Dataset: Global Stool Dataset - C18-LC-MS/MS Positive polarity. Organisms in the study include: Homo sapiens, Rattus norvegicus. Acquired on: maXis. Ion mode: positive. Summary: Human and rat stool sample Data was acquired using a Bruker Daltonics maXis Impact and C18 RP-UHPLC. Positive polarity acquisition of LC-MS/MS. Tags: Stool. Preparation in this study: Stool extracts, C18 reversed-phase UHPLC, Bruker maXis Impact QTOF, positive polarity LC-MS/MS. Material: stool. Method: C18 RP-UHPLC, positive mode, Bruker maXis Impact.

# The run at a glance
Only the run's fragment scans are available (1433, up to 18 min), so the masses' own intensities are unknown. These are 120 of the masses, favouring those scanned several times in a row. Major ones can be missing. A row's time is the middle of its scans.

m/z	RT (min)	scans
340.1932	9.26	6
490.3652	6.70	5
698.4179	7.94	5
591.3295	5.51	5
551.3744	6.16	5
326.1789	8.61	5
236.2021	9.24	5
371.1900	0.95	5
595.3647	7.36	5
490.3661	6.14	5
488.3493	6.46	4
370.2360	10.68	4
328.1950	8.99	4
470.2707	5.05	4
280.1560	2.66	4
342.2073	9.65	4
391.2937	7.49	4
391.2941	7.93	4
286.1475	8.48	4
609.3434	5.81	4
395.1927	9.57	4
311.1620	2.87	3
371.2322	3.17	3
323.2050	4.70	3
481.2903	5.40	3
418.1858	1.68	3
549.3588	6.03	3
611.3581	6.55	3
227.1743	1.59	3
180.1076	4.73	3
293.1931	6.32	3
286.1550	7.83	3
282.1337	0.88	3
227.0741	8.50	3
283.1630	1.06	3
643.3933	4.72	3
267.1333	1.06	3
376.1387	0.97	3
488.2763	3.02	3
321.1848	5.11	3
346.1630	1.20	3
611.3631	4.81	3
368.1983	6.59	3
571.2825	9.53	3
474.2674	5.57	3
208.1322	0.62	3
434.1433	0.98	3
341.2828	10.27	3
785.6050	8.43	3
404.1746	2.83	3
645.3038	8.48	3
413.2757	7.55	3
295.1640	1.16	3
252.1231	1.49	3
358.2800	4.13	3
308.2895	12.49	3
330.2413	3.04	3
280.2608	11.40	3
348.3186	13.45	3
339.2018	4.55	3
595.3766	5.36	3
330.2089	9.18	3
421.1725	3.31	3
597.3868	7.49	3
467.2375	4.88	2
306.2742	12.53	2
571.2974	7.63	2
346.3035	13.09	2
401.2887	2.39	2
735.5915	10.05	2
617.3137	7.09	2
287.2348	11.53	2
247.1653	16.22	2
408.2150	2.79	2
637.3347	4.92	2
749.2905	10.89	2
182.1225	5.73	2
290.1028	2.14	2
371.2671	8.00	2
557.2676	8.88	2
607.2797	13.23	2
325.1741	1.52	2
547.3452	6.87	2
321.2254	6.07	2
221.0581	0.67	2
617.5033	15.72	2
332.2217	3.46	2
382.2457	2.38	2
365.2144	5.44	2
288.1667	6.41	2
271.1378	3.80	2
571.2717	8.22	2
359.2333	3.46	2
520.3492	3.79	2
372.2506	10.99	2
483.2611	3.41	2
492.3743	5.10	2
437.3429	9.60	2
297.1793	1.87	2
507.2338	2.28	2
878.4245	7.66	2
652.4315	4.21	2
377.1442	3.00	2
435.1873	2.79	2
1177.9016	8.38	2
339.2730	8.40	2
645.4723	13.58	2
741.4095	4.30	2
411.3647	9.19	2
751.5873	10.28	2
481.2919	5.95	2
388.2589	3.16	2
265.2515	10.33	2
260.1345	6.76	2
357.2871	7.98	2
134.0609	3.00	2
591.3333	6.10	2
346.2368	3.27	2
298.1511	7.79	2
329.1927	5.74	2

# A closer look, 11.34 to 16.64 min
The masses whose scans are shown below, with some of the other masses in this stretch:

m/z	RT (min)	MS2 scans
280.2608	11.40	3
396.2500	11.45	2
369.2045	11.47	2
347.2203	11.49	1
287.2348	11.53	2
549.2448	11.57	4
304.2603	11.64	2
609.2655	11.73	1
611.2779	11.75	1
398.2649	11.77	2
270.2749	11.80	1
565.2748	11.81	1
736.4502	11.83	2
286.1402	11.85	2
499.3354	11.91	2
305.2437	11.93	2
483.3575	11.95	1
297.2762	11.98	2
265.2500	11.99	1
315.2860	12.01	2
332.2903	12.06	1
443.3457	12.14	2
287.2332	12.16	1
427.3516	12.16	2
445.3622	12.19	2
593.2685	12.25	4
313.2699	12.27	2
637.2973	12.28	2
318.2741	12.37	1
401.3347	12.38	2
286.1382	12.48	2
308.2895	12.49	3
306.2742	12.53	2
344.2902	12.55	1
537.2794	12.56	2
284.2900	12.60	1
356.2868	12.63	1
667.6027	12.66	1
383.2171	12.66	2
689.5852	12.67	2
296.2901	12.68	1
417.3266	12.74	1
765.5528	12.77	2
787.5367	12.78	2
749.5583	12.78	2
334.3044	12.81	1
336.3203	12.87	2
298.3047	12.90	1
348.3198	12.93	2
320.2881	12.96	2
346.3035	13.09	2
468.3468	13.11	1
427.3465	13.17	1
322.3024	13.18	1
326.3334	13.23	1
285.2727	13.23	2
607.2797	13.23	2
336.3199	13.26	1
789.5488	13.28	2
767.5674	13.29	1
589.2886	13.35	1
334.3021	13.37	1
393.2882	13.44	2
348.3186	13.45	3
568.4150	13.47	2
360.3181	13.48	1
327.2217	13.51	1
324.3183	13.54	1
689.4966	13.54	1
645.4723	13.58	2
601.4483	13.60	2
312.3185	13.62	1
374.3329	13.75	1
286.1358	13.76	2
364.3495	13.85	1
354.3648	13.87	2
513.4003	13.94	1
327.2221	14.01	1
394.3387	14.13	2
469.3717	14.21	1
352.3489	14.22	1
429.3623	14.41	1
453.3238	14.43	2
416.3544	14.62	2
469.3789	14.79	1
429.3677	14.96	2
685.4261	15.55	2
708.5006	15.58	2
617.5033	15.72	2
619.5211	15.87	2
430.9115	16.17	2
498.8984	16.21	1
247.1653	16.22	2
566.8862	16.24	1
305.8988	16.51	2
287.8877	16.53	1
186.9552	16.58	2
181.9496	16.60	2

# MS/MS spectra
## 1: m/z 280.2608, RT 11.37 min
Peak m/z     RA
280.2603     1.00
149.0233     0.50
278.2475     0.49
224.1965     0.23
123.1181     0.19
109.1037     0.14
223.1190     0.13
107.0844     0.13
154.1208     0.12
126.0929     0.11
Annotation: Tentative composition C18H34NO+. This scan alone may not settle the call.

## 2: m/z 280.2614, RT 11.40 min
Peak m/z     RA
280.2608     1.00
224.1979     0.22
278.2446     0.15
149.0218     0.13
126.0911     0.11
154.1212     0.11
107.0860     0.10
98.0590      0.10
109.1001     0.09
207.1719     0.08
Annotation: Tentative composition C18H34NO+.

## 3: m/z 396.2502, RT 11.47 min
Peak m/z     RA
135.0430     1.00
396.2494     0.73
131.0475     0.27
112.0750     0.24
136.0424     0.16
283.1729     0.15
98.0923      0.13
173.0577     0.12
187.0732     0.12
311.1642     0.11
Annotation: Tentatively Piperchabamide c, O=C(C=CC=CCCCCCCC=Cc1ccc2c(c1)OCO2)N1CCCCC1 or a related isomer (C25H33NO3, [M+H]+).
Candidates for C25H33NO3 [M+H]+, with the chance of each:
- Piperchabamide c, O=C(C=CC=CCCCCCCC=Cc1ccc2c(c1)OCO2)N1CCCCC1 (32%)
- O=C(C=CC=CCCCCCCCC=Cc1ccc2c(c1)OCO2)N1CCCC1 (in silico) (3%)
- none of these (65%)
Peak formulas, by exact mass:
- m/z 112.0750 C6H10NO+
- m/z 131.0475 C9H7O+
- m/z 135.0430 C8H7O2+
- m/z 311.1642 C20H23O3+
- m/z 396.2494 C25H34NO3+ (precursor)

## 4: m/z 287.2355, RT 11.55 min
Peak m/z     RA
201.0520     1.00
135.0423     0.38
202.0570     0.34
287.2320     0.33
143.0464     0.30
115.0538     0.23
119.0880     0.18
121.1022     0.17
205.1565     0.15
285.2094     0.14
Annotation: The ion is C20H31O+. This scan alone may not settle the call. Much of the strong signal is not assigned to this ion.

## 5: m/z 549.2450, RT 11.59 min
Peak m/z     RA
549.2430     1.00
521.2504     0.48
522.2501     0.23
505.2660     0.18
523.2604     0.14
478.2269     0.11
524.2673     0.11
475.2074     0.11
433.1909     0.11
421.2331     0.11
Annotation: Mass differences fit CO to 521.2504.

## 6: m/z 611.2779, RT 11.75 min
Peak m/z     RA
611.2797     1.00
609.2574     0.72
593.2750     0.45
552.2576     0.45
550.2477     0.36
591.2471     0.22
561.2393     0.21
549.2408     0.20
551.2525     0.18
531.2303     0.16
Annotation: Mass differences fit C2H4O2 to 551.2525.

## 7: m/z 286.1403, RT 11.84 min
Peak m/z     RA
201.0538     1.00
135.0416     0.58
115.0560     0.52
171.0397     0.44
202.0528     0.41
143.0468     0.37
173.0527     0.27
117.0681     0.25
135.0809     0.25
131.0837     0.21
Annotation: Fragments with one fitting formula: 135.0809 C9H11O+.

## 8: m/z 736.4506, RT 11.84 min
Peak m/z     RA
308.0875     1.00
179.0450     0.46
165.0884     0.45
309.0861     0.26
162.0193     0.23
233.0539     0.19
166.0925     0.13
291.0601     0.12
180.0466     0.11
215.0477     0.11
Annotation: No confident match or formula.

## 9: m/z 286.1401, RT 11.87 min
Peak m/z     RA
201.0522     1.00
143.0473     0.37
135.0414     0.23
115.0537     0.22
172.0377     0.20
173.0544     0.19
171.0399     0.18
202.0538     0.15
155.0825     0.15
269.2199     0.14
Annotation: Ranked ion formulas (unconfirmed): C12H20N3O5+ 0.17. Fragments with one fitting formula: 173.0544 C6H9N2O4+, 115.0537 C9H7+.

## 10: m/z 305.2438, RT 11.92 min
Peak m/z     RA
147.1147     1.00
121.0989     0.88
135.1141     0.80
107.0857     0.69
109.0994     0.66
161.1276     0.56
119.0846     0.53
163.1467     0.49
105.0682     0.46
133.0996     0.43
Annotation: No confident match or formula.

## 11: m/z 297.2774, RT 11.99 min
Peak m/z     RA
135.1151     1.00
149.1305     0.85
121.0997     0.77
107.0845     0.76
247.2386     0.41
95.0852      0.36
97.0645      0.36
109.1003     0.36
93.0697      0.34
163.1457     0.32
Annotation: Tentatively the lipid FA 18:1 methyl ester (C19H36O2, [M+H]+).
Peak formulas, by exact mass:
- m/z 93.0697 C7H9+
- m/z 95.0852 C7H11+
- m/z 97.0645 C6H9O+
- m/z 107.0845 C8H11+
- m/z 109.1003 C8H13+
- m/z 121.0997 C9H13+
- m/z 135.1151 C10H15+

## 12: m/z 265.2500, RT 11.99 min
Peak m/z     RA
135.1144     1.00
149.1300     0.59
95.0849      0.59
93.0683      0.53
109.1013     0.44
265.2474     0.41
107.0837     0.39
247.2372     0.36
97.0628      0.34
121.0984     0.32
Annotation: Ranked ion formulas (unconfirmed): C16H34NaO+ 0.10.

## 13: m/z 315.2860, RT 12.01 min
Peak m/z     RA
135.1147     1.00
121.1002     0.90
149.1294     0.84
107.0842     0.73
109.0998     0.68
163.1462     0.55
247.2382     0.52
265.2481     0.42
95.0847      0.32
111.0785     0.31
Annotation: Tentative composition C19H39O3+. This ion alone may not settle the call. Much of the strong signal is not assigned to this ion.

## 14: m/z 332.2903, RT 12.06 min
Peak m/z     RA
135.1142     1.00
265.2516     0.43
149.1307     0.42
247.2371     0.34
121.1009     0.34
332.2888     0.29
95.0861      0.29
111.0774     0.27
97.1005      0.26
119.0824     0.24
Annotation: Fragments with one fitting formula: 121.1009 C9H13+, 97.1005 C7H13+, 95.0861 C7H11+.

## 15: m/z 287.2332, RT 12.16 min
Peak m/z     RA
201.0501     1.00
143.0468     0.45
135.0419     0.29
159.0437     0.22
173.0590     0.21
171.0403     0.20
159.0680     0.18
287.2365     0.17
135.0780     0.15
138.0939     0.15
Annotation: Unknown.

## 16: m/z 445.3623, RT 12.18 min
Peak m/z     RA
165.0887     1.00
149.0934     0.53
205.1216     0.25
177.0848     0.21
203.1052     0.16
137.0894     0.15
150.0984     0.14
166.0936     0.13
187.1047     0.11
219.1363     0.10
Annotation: No confident match or formula.

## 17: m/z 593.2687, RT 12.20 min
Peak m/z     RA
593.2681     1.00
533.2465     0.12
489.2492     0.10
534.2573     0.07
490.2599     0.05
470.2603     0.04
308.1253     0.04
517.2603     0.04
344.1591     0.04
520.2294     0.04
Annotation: Tentative composition C32H42NaO9+. This scan alone may not settle the call.
Peak formulas, by exact mass:
- m/z 489.2492 C27H37O8+
- m/z 517.2603 C32H37O6+
- m/z 533.2465 C30H38NaO7+
- m/z 593.2681 C32H42NaO9+ (precursor)

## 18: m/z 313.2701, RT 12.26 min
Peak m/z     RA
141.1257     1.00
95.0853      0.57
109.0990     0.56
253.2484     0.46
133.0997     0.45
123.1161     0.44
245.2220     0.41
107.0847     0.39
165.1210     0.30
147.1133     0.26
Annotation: Mass differences fit C2H4O2 to 253.2484. Fragments with one fitting formula: 95.0853 C7H11+.

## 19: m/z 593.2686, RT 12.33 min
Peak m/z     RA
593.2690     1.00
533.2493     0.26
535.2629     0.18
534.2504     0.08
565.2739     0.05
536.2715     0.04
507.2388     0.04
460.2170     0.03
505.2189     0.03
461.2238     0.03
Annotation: Tentative composition C32H42NaO9+. This scan alone may not settle the call.
Peak formulas, by exact mass:
- m/z 507.2388 C30H35O7+
- m/z 533.2493 C30H38NaO7+
- m/z 535.2629 C30H40NaO7+
- m/z 565.2739 C31H42NaO8+
- m/z 593.2690 C32H42NaO9+ (precursor)

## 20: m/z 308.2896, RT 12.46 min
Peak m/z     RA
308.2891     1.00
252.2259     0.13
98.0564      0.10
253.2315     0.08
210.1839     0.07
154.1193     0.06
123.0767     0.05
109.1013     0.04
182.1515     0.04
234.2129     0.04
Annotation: Mass differences fit C4H8 to 252.2259.

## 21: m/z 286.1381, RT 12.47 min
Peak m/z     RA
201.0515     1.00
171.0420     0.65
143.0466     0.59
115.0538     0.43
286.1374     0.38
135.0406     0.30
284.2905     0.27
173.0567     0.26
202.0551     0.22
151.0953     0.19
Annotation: Fragments with one fitting formula: 115.0538 C9H7+.

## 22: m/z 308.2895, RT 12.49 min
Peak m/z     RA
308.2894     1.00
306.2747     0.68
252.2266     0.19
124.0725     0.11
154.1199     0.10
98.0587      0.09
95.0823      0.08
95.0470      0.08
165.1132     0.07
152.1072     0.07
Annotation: Mass differences fit C4H8 to 252.2266.

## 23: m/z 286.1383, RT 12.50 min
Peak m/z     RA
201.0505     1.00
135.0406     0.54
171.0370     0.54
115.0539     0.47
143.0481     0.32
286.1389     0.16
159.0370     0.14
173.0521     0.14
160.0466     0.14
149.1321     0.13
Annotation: Fragments with one fitting formula: 115.0539 C9H7+.

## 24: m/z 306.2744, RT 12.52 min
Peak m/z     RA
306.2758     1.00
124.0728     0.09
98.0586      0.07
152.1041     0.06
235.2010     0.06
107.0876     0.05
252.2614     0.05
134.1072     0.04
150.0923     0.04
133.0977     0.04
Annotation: Tentative composition C18H37NNaO+. This ion alone may not settle the call.

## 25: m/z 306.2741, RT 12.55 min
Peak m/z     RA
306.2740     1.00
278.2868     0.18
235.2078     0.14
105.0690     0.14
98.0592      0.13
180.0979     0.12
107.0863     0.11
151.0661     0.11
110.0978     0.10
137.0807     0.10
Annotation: Tentative composition C18H37NNaO+. This ion alone may not settle the call.

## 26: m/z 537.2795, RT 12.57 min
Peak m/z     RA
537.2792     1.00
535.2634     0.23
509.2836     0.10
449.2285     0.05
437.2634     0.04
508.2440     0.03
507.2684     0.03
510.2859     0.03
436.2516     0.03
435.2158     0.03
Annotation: Mass differences fit CO to 509.2836, CH2O to 507.2684.

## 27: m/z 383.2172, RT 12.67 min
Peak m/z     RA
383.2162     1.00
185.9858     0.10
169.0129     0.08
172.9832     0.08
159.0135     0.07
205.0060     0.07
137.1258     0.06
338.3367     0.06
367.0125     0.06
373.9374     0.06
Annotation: Tentative composition C22H32NaO4+. This ion alone may not settle the call.

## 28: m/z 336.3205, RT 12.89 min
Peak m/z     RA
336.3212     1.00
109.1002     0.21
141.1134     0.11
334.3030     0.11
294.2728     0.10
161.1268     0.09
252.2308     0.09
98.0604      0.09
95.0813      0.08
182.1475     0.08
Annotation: Mass differences fit C3H6 to 294.2728.

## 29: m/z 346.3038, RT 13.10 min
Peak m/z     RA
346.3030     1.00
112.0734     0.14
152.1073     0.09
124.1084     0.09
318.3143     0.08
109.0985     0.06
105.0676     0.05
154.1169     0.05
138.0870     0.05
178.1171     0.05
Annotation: Unknown.

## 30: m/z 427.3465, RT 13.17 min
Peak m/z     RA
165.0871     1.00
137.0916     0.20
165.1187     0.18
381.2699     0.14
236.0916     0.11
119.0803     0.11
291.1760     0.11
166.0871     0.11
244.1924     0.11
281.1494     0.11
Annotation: Fragments with one fitting formula: 119.0803 C4H11N2O2+.

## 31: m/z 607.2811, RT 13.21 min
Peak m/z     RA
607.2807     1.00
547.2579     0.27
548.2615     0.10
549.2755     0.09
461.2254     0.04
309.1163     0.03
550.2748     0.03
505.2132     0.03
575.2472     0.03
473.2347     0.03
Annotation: Mass differences fit C2H4O2 to 547.2579, C6H10O4 to 461.2254.

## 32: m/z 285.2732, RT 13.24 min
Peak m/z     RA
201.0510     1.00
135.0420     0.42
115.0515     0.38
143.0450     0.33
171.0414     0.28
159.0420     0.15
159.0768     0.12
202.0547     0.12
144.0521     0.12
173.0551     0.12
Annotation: Unassigned.

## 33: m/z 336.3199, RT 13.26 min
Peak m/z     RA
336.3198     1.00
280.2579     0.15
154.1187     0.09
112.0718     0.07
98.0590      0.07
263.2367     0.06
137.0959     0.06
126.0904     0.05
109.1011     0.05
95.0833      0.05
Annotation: Mass differences fit C4H8 to 280.2579. Fragments with one fitting formula: 109.1011 C8H13+.

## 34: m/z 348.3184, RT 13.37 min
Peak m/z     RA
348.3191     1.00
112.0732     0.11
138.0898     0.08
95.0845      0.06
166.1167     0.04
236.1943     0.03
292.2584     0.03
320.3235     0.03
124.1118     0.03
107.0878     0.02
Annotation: Mass differences fit CO to 320.3235. Fragments with one fitting formula: 124.1118 C8H14N+.

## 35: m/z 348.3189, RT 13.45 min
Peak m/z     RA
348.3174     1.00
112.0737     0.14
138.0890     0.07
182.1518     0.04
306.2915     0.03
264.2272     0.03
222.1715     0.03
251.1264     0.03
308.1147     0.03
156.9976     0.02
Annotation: No annotation.

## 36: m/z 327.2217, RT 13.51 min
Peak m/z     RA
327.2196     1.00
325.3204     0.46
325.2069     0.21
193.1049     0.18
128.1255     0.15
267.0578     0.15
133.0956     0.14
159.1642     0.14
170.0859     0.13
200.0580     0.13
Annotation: Fragments with one fitting formula: 133.0956 C5H13N2O2+.

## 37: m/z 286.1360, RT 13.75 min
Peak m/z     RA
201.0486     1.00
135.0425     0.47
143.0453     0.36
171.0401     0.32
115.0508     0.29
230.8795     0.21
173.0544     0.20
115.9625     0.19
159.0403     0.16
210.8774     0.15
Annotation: Fragments with one fitting formula: 173.0544 C6H9N2O4+.

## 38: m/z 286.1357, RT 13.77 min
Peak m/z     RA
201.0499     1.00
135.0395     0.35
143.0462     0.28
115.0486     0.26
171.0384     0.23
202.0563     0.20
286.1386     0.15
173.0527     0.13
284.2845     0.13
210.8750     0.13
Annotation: Fragments with one fitting formula: 171.0384 C6H7N2O4+, 115.0486 C4H7N2O2+.

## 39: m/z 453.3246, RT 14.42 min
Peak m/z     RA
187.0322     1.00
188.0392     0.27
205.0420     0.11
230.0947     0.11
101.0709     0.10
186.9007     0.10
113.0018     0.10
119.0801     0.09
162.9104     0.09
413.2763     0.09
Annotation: Fragments with one fitting formula: 119.0801 C4H11N2O2+, 101.0709 C4H9N2O+.

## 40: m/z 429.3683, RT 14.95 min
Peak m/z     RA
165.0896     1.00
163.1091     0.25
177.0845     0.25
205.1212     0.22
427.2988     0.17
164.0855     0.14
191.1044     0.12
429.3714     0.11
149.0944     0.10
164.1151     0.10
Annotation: The ion is C29H49O2+. This scan alone may not settle the call.
Peak formulas, by exact mass:
- m/z 149.0944 C10H13O+
- m/z 165.0896 C10H13O2+
- m/z 205.1212 C13H17O2+
- m/z 429.3714 C29H49O2+ (precursor)

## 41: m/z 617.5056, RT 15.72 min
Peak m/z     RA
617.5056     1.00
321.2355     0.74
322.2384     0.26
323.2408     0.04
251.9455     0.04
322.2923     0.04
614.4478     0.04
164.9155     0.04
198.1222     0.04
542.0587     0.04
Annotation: Tentative composition C37H70NaO5+. This scan alone may not settle the call.

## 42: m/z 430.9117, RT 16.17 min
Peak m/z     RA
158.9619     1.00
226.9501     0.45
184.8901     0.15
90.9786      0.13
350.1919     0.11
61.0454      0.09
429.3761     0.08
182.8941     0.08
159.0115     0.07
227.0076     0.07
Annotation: Likely salt cluster ion. This scan alone may not settle the call.

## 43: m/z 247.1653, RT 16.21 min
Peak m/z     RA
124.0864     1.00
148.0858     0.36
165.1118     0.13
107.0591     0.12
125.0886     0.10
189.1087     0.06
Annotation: Tentative composition C12H19N6+.
Peak formulas, by exact mass:
- m/z 107.0591 C6H7N2+
- m/z 124.0864 C6H10N3+
- m/z 148.0858 C8H10N3+
- m/z 165.1118 C8H13N4+

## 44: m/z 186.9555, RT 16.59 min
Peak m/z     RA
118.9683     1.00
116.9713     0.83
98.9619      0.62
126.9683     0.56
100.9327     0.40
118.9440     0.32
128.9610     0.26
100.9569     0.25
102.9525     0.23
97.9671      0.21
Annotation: Likely inorganic or metal-containing ion.

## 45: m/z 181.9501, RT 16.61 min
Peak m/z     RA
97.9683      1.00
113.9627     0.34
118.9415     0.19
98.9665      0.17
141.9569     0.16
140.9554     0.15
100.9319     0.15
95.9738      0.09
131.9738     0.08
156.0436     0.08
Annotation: Likely inorganic or metal-containing ion.

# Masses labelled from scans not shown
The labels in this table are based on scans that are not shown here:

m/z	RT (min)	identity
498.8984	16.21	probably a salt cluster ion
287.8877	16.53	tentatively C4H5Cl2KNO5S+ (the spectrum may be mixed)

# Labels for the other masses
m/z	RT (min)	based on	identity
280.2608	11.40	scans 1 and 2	tentatively C18H34NO+
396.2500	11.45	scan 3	tentatively Piperchabamide c or an isomer, C25H33NO3 [M+H]+
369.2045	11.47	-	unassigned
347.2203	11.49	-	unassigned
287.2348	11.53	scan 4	probably C20H31O+ (the spectrum may be mixed)
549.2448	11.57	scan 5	unassigned
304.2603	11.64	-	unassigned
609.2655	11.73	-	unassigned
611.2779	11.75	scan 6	unassigned
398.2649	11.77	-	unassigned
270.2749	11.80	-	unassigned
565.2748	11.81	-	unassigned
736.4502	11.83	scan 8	unassigned
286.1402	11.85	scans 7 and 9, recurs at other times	unassigned (perhaps background, or a peak's tail)
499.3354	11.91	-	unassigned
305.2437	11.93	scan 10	unassigned
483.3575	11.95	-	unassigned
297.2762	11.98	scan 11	tentatively FA 18:1 methyl ester, C19H36O2 [M+H]+
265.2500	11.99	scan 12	unassigned
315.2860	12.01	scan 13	tentatively C19H39O3+ (the spectrum may be mixed)
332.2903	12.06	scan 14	unassigned
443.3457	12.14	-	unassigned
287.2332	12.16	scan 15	unassigned
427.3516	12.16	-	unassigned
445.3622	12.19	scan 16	unassigned
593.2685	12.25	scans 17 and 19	tentatively C32H42NaO9+
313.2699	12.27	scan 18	unassigned
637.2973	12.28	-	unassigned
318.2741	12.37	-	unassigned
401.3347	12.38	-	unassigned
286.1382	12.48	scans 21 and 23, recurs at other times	unassigned (perhaps background, or a peak's tail)
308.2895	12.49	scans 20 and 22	unassigned
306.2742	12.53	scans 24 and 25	tentatively C18H37NNaO+
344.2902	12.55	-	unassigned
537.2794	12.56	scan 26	unassigned
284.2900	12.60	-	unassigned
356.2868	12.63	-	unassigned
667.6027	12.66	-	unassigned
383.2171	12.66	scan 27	tentatively C22H32NaO4+
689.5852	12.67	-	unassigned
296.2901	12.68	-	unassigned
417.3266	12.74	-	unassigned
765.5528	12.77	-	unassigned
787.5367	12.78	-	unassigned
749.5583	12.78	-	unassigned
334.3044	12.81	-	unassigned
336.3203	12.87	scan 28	unassigned
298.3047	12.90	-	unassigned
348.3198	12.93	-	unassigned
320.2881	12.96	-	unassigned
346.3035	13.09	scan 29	unassigned
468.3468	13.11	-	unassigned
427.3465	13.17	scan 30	unassigned
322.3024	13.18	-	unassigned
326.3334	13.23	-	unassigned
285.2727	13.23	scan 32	unassigned
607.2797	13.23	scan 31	unassigned
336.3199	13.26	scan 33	unassigned
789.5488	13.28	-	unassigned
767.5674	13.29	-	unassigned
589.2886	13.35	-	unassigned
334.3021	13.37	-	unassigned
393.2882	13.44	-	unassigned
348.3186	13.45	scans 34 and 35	unassigned
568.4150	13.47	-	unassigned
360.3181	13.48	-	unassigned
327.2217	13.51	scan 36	unassigned
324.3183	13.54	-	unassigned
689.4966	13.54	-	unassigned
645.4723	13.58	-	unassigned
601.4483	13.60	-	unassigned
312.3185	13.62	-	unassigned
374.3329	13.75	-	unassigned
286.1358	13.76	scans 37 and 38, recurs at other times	unassigned (perhaps background, or a peak's tail)
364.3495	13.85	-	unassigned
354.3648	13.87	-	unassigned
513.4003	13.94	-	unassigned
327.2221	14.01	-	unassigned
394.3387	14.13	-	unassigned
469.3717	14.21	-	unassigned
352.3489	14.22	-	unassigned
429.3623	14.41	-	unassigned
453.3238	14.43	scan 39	unassigned
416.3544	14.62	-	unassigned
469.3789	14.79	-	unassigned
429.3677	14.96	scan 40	probably C29H49O2+
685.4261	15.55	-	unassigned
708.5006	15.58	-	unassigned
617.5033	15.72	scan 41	tentatively C37H70NaO5+
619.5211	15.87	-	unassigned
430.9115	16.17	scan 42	probably a salt cluster ion
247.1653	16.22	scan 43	tentatively C12H19N6+
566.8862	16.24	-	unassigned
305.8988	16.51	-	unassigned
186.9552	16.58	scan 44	probably an inorganic or metal-containing ion
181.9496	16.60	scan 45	probably an inorganic or metal-containing ion